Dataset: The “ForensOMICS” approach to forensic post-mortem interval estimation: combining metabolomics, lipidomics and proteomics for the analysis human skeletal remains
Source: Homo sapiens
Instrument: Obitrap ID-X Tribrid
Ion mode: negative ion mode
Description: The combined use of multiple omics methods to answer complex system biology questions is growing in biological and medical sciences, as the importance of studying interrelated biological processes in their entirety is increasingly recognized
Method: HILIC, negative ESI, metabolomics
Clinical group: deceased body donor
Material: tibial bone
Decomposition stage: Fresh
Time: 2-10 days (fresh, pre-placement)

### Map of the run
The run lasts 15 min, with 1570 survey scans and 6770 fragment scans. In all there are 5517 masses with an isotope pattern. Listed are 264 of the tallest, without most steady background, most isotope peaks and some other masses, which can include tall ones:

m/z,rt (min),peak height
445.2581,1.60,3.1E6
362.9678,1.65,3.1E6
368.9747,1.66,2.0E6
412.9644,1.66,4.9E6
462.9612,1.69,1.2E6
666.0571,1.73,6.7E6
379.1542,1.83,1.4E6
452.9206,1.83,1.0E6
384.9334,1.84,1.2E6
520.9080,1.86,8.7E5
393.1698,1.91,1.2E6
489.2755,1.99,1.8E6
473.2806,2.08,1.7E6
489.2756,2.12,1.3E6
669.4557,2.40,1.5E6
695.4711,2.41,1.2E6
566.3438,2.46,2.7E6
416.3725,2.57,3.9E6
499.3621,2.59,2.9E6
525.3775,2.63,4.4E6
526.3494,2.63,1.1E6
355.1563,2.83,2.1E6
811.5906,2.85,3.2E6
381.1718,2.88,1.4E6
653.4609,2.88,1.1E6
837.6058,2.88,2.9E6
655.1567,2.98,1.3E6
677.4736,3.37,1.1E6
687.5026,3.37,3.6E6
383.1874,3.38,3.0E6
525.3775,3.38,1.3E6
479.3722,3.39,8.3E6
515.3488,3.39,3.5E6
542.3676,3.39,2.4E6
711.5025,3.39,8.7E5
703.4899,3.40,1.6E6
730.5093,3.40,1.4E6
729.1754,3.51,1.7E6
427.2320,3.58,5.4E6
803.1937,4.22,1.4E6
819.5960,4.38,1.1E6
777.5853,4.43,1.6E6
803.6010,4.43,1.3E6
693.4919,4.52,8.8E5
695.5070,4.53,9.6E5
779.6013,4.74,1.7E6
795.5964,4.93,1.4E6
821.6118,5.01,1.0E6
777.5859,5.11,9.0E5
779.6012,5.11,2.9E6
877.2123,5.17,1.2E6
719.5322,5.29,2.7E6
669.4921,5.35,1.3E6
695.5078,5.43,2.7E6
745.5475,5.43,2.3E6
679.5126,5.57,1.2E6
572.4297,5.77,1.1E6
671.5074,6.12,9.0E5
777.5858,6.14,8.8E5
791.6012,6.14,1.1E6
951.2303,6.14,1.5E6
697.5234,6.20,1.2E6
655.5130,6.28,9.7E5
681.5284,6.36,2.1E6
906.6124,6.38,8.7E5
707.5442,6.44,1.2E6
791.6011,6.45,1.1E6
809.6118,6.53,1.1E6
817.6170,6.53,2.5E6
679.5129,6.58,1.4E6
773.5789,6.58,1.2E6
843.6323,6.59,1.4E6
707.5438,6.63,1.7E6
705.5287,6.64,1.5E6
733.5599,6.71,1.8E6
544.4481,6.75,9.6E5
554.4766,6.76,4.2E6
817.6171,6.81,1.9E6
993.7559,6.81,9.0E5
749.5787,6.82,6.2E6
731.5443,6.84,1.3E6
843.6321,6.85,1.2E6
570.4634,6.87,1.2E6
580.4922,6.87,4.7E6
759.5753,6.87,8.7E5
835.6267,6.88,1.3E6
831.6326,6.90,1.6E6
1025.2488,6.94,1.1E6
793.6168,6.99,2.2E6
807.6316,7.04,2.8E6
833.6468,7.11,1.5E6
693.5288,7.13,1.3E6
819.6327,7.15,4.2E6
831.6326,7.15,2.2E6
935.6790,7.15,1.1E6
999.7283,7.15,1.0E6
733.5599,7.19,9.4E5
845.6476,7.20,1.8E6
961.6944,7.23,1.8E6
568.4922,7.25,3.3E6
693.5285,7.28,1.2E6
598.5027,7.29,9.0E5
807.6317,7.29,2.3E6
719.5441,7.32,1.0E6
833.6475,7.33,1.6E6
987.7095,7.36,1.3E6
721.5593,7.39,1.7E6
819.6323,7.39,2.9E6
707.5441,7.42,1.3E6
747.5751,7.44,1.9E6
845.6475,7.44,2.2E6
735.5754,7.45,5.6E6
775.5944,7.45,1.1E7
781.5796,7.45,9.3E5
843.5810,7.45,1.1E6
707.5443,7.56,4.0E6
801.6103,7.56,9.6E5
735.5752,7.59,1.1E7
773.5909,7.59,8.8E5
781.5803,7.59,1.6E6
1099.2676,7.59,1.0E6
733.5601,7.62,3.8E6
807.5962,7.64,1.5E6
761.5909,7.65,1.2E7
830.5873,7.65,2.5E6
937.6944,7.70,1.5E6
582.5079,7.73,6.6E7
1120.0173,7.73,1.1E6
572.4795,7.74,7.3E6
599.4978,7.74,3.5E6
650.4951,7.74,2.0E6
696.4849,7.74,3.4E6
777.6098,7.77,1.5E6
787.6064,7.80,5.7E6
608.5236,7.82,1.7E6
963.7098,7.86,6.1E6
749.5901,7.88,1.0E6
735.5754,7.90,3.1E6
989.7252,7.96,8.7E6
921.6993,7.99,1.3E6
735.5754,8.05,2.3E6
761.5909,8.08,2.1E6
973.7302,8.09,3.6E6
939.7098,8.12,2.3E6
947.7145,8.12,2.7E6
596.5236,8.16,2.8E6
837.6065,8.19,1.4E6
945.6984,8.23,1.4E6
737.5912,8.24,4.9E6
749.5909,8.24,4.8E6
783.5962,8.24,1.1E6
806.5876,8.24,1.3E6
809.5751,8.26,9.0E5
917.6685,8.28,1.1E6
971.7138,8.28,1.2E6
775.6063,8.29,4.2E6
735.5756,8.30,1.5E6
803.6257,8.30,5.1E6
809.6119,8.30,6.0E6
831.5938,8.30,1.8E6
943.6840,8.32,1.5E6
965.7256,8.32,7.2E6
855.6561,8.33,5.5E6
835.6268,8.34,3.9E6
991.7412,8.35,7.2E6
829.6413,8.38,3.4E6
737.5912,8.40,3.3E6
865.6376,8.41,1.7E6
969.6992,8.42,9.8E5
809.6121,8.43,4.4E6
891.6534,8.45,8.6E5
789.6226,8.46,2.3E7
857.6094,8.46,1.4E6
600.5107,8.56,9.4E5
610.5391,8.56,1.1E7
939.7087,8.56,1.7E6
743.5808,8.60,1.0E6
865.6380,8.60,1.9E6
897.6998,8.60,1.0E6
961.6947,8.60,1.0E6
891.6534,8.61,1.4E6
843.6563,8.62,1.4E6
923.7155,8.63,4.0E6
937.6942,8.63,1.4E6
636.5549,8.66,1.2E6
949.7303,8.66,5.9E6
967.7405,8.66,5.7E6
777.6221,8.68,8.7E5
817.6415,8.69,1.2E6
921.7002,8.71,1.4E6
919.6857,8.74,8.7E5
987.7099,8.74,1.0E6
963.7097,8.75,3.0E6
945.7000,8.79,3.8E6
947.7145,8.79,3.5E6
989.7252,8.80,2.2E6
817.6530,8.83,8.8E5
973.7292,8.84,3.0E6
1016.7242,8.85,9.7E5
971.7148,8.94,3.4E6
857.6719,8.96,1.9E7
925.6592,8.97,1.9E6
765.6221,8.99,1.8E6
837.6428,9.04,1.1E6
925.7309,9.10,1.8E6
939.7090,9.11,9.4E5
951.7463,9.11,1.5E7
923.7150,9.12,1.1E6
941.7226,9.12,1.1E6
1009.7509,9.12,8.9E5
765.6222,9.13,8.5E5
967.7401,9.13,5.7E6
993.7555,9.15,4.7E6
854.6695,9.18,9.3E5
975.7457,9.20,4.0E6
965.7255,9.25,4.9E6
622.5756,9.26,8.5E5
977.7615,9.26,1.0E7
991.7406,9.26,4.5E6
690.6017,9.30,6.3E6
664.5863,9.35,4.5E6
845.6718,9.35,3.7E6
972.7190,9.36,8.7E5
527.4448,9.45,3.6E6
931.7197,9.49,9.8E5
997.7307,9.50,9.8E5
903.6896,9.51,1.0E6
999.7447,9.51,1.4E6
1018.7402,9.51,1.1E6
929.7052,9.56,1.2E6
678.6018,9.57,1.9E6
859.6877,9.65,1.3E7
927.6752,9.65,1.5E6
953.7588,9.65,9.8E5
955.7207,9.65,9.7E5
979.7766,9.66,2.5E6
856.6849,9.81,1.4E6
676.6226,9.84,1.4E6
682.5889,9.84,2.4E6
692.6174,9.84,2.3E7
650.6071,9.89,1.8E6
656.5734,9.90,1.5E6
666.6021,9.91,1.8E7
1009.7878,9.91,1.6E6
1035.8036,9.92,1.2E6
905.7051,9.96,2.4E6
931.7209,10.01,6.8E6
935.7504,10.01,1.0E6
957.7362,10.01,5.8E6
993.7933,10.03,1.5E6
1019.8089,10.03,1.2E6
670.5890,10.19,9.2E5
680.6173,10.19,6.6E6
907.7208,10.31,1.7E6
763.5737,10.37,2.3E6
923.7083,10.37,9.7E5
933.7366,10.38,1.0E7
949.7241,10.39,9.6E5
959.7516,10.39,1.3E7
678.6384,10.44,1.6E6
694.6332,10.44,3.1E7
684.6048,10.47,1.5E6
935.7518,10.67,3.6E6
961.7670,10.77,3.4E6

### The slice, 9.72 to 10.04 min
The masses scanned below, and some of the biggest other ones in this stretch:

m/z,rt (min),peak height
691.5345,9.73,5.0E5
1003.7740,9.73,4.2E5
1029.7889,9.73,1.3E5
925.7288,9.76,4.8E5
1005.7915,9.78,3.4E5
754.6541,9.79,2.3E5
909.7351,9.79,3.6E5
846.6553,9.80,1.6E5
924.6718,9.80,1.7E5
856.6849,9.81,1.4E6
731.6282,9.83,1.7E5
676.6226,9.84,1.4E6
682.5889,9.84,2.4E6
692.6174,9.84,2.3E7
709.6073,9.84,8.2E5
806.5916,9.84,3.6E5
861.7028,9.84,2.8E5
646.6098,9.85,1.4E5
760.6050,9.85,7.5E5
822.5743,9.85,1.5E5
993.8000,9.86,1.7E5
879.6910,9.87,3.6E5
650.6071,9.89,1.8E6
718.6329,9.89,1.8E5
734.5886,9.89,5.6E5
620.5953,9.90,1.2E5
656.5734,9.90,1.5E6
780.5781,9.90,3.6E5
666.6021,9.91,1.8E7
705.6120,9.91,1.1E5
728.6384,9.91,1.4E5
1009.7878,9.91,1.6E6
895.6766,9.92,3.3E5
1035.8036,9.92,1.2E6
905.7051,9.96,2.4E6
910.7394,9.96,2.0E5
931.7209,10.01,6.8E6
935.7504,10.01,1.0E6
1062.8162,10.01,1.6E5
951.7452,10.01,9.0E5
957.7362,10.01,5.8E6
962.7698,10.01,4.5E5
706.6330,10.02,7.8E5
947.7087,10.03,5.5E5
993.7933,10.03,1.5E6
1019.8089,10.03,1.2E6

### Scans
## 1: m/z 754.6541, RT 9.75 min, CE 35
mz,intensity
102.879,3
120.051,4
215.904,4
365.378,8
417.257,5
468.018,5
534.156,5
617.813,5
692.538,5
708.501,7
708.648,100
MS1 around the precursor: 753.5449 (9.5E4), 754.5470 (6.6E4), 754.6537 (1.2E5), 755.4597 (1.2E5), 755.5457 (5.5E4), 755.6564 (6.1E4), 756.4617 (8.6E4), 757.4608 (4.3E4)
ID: Composition C45H88NO7-; not identified further. Likely class: Sphingolipids. A better scan would help confirm this.
Peaks: 708.648: C44H86NO5- (loss of CH2O2) | 365.378: C25H49O-

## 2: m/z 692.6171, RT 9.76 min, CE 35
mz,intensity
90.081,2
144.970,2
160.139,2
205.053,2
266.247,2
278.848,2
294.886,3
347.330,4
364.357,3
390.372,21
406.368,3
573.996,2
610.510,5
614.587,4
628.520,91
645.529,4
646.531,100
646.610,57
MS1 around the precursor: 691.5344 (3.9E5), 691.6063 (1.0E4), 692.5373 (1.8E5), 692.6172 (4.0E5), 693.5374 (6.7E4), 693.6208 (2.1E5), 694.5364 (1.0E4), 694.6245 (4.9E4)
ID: Best ion formula, uncertain: C43H82NO5-. A better scan would help confirm this. Much of the strong signal is not assigned to this ion.

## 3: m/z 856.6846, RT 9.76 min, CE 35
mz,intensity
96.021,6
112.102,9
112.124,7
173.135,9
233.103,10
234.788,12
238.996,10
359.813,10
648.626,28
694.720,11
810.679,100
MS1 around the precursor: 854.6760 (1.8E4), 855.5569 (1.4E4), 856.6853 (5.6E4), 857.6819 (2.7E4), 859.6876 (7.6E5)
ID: Best ion formula, uncertain: C49H94NO10-.
Peaks: 810.679: C48H92NO8- (loss of CH2O2) | 648.626: C42H82NO3- | 233.103: C10H17O6-

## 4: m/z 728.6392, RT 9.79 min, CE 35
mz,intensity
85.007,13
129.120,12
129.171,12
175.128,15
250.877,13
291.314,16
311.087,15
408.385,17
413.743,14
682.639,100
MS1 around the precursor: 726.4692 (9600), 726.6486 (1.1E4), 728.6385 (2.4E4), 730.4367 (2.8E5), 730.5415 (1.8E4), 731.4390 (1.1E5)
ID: Probably Cer 42:0;O4, C42H85NO5, as [M+HCOO]-.
Peaks: 682.639: C42H84NO5- (loss of CH2O2) | 408.385: C26H50NO2-

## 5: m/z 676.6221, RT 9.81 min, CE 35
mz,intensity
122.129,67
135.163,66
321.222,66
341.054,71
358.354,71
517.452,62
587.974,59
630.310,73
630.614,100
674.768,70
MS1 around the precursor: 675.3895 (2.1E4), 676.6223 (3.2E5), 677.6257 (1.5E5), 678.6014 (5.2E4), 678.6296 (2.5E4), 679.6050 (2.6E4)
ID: Best ion formula, uncertain: C43H82NO4-. A better scan would help confirm this. Much of the strong signal is not assigned to this ion.

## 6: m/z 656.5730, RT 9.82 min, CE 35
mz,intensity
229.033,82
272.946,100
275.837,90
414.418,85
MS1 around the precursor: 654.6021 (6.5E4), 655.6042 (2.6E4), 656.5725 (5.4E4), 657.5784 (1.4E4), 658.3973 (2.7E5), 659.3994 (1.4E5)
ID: Best ion formula, uncertain: C40H79ClNO3-. Another ion of the same compound would help confirm this. Much of the strong signal is not assigned to this ion.

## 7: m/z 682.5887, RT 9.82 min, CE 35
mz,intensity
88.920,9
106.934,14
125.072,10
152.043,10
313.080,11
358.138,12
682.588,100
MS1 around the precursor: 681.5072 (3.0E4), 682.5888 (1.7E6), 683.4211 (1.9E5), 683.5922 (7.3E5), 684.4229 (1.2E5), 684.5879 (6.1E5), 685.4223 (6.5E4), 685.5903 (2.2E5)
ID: Elutes with scan 2, and together they fit one molecule, C42H81NO3, as [M+HCOO]- there and [M+Cl]- here. The ion is then C42H81ClNO3-.

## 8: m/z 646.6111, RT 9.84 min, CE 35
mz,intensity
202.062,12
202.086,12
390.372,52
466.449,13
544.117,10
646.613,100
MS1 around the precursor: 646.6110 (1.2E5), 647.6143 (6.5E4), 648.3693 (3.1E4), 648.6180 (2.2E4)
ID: Comes out with scan 2, and together they fit one molecule, C42H81NO3, as [M+HCOO]- there and [M-H]- here. Tentatively the lipid Cer 42:2;O2 (C42H81NO3, [M-H]-). A better scan would help confirm this.
Peaks: 646.613: precursor | 390.372: C26H48NO-

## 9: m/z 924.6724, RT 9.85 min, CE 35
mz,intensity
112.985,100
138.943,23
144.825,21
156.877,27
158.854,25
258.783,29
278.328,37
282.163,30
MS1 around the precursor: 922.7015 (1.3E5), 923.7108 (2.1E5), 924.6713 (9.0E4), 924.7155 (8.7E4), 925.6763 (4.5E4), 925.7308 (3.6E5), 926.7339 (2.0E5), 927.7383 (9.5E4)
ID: Appears at about the same time as scan 3, and together they fit one molecule, C48H93NO8, as [M+HCOO]- there and [M+HCOO+HCOONa]- here. The ion is then C50H95NNaO12-.

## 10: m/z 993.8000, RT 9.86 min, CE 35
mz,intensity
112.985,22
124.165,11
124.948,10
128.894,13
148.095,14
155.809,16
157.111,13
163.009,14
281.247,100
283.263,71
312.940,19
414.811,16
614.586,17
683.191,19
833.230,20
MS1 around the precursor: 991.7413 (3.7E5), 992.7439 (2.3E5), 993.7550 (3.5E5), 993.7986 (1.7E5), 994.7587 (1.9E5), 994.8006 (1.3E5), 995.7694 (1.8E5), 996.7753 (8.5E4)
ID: Best ion formula, uncertain: C66H105O6-. A better scan would help confirm this. The spectrum may be mixed.

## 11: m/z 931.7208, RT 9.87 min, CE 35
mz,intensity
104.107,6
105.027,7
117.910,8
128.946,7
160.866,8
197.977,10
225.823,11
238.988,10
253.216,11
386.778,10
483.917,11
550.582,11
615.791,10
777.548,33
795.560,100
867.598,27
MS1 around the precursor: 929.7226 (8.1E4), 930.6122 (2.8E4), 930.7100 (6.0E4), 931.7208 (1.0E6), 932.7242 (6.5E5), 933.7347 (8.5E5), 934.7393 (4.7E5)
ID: Best ion formula, uncertain: C56H99O10-. A better scan would help confirm this. Much of the strong signal is not assigned to this ion.

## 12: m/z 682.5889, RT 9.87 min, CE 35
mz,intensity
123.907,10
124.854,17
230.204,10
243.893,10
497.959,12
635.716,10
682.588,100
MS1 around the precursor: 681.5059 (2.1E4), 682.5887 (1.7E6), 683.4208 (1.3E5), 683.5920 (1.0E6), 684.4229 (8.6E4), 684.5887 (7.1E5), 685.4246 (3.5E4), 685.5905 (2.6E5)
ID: Comes out with scan 8, and the two masses fit one molecule, C42H81NO3, as [M-H]- there and [M+Cl]- here. From this scan alone: Likely inorganic or metal-containing ion.

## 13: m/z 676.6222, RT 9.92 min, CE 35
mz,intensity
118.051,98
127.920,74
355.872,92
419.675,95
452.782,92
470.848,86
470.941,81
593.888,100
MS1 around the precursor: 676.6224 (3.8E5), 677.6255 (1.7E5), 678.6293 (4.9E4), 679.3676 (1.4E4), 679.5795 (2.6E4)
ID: Likely inorganic or metal-containing ion.

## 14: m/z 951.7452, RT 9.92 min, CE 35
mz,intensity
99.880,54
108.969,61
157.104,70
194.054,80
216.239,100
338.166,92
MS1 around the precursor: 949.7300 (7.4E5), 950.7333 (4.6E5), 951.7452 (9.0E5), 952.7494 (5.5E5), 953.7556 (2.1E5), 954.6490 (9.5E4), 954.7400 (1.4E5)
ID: Best ion formula, uncertain: C63H99O6-. A better scan would help confirm this. Much of the strong signal is not assigned to this ion.

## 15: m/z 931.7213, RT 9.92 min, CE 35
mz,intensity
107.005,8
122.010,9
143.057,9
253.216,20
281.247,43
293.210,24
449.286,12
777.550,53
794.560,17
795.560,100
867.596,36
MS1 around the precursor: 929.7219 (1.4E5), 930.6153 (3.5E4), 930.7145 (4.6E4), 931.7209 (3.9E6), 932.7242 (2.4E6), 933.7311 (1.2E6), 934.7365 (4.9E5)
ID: Best ion formula, uncertain: C56H99O10-.
Peaks: 777.550: C45H77O10- | 293.210: C18H29O3- | 281.247: C18H33O2- | 253.216: C16H29O2-

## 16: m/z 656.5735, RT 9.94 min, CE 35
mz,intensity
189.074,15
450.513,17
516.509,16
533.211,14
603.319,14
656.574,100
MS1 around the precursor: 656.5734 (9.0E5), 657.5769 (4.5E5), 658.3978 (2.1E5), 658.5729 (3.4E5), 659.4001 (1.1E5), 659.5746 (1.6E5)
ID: Best ion formula, uncertain: C40H79ClNO3-. Another ion of the same compound would help confirm this.

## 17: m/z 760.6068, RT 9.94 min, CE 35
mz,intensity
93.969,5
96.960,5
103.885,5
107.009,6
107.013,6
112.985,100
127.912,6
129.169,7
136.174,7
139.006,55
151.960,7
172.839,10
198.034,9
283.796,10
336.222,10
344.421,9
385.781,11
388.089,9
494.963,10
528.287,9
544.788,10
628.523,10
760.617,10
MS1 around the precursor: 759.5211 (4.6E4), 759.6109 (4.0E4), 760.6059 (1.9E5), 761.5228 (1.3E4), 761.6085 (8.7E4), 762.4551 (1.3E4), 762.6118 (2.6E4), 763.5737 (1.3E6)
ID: Comes out with scan 8, and the two masses fit one molecule, C42H81NO3, as [M-H]- there and [M+CF3COO]- here. From this scan alone: Composition C44H83NNaO7-; not identified further. Another ion of the same compound would help confirm this.

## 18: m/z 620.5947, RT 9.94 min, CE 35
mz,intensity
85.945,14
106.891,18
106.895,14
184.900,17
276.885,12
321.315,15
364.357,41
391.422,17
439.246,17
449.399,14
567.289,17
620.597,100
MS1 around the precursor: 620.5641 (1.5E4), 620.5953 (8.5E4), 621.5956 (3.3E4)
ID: Comes out with scan 6, and the two masses fit one molecule, C40H79NO3, as [M+Cl]- there and [M-H]- here. The ion is then C40H78NO3-.

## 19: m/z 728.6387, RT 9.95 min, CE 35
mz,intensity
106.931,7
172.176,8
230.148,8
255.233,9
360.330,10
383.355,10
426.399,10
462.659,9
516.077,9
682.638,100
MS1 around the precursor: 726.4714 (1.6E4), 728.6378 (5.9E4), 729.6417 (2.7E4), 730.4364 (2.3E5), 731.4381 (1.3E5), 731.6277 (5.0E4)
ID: Probably Cer 42:0;O4, C42H85NO5, as [M+HCOO]-. A better scan would help confirm this.
Peaks: 682.638: C42H84NO5- (loss of CH2O2) | 255.233: C16H31O2-

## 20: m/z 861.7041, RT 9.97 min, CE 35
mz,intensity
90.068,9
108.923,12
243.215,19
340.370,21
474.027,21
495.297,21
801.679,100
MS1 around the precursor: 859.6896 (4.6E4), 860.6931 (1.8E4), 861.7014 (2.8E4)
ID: Tentatively the lipid PE-Cer 44:0;O2 (C46H95N2O6P, [M+CH3COO]-).
Peaks: 801.679: C46H94N2O6P- (loss of C2H4O2)

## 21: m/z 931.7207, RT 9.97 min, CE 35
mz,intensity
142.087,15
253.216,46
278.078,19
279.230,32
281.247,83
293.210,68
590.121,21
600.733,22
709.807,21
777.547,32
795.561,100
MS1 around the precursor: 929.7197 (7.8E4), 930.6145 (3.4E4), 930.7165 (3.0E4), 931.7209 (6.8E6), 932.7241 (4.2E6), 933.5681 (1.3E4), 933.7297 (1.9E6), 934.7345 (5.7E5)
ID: Best ion formula, uncertain: C56H99O10-.
Peaks: 777.547: C45H77O10- | 293.210: C18H29O3- | 281.247: C18H33O2- | 279.230: C18H31O2- | 253.216: C16H29O2-

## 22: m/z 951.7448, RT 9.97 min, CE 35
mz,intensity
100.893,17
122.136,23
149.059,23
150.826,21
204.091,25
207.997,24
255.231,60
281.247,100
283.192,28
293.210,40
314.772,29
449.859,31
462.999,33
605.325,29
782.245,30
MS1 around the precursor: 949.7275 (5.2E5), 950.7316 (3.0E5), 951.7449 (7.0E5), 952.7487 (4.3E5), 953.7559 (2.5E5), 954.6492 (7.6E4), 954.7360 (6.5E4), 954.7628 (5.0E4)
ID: Best ion formula, uncertain: C63H99O6-. A better scan would help confirm this. Much of the strong signal is not assigned to this ion.

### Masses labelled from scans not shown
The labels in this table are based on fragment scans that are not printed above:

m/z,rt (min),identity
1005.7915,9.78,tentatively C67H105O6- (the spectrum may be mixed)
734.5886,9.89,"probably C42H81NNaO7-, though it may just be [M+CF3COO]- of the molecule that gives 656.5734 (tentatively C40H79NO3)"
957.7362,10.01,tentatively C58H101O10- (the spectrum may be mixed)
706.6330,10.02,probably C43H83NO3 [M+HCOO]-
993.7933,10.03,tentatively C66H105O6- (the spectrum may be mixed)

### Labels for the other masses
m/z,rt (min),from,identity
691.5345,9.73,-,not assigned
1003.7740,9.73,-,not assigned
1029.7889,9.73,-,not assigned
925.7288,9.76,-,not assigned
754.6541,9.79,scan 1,probably C45H88NO7-
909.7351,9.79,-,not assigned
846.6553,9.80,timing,probably [M+Cl]- of the molecule that gives 856.6849 (tentatively C48H93NO8)
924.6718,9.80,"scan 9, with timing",probably [M+HCOO+HCOONa]- of the molecule that gives 856.6849 (tentatively C48H93NO8)
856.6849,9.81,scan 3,"tentatively C49H94NO10-, which with 846.6553 and 924.6718 fits [M+HCOO]- of C48H93NO8"
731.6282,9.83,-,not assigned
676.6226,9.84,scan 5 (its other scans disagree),tentatively C43H82NO4- (the spectrum may be mixed)
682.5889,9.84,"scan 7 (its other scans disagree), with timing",probably [M+Cl]- of the molecule that gives 646.6098 (tentatively Cer 42:2;O2)
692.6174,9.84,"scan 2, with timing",probably [M+HCOO]- of the molecule that gives 646.6098 (tentatively Cer 42:2;O2)
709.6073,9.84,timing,probably [M+NO3]- of the molecule that gives 646.6098 (tentatively Cer 42:2;O2)
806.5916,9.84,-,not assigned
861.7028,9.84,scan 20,"tentatively PE-Cer 44:0;O2, C46H95N2O6P [M+CH3COO]-"
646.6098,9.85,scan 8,"tentatively Cer 42:2;O2, C42H81NO3 [M-H]-"
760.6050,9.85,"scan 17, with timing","probably C44H83NNaO7-, though it may just be [M+CF3COO]- of the molecule that gives 646.6098 (tentatively Cer 42:2;O2)"
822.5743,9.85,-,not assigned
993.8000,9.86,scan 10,tentatively C66H105O6- (the spectrum may be mixed)
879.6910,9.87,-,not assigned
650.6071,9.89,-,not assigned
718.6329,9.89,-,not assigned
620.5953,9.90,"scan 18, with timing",probably [M-H]- of the molecule that gives 656.5734 (tentatively C40H79NO3)
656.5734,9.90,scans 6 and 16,"tentatively C40H79ClNO3- (the spectrum may be mixed), which with 620.5953 and 666.6021 fits [M+Cl]- of C40H79NO3"
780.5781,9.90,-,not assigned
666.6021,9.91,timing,probably [M+HCOO]- of the molecule that gives 656.5734 (tentatively C40H79NO3)
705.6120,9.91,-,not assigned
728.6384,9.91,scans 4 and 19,"likely Cer 42:0;O4, C42H85NO5 [M+HCOO]-"
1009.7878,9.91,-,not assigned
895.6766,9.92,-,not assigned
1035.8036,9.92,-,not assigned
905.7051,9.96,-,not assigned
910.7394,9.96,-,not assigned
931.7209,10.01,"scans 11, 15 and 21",tentatively C56H99O10- (the spectrum may be mixed)
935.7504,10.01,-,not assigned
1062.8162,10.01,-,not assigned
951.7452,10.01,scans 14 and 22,tentatively C63H99O6- (the spectrum may be mixed)
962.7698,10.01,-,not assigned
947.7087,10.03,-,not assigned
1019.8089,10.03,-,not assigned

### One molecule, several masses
- At 9.81 min, 3 masses probably come from one molecule, C48H93NO8: 856.6849 [M+HCOO]-, 846.6553 [M+Cl]- and 924.6718 [M+HCOO+HCOONa]-.
- At 9.85 min, 4 masses probably come from one molecule, tentatively Cer 42:2;O2 (C42H81NO3): 646.6098 [M-H]-, 692.6174 [M+HCOO]-, 682.5889 [M+Cl]- and 709.6073 [M+NO3]-.
- At 9.90 min, 3 masses probably come from one molecule, C40H79NO3: 656.5734 [M+Cl]-, 620.5953 [M-H]- and 666.6021 [M+HCOO]-.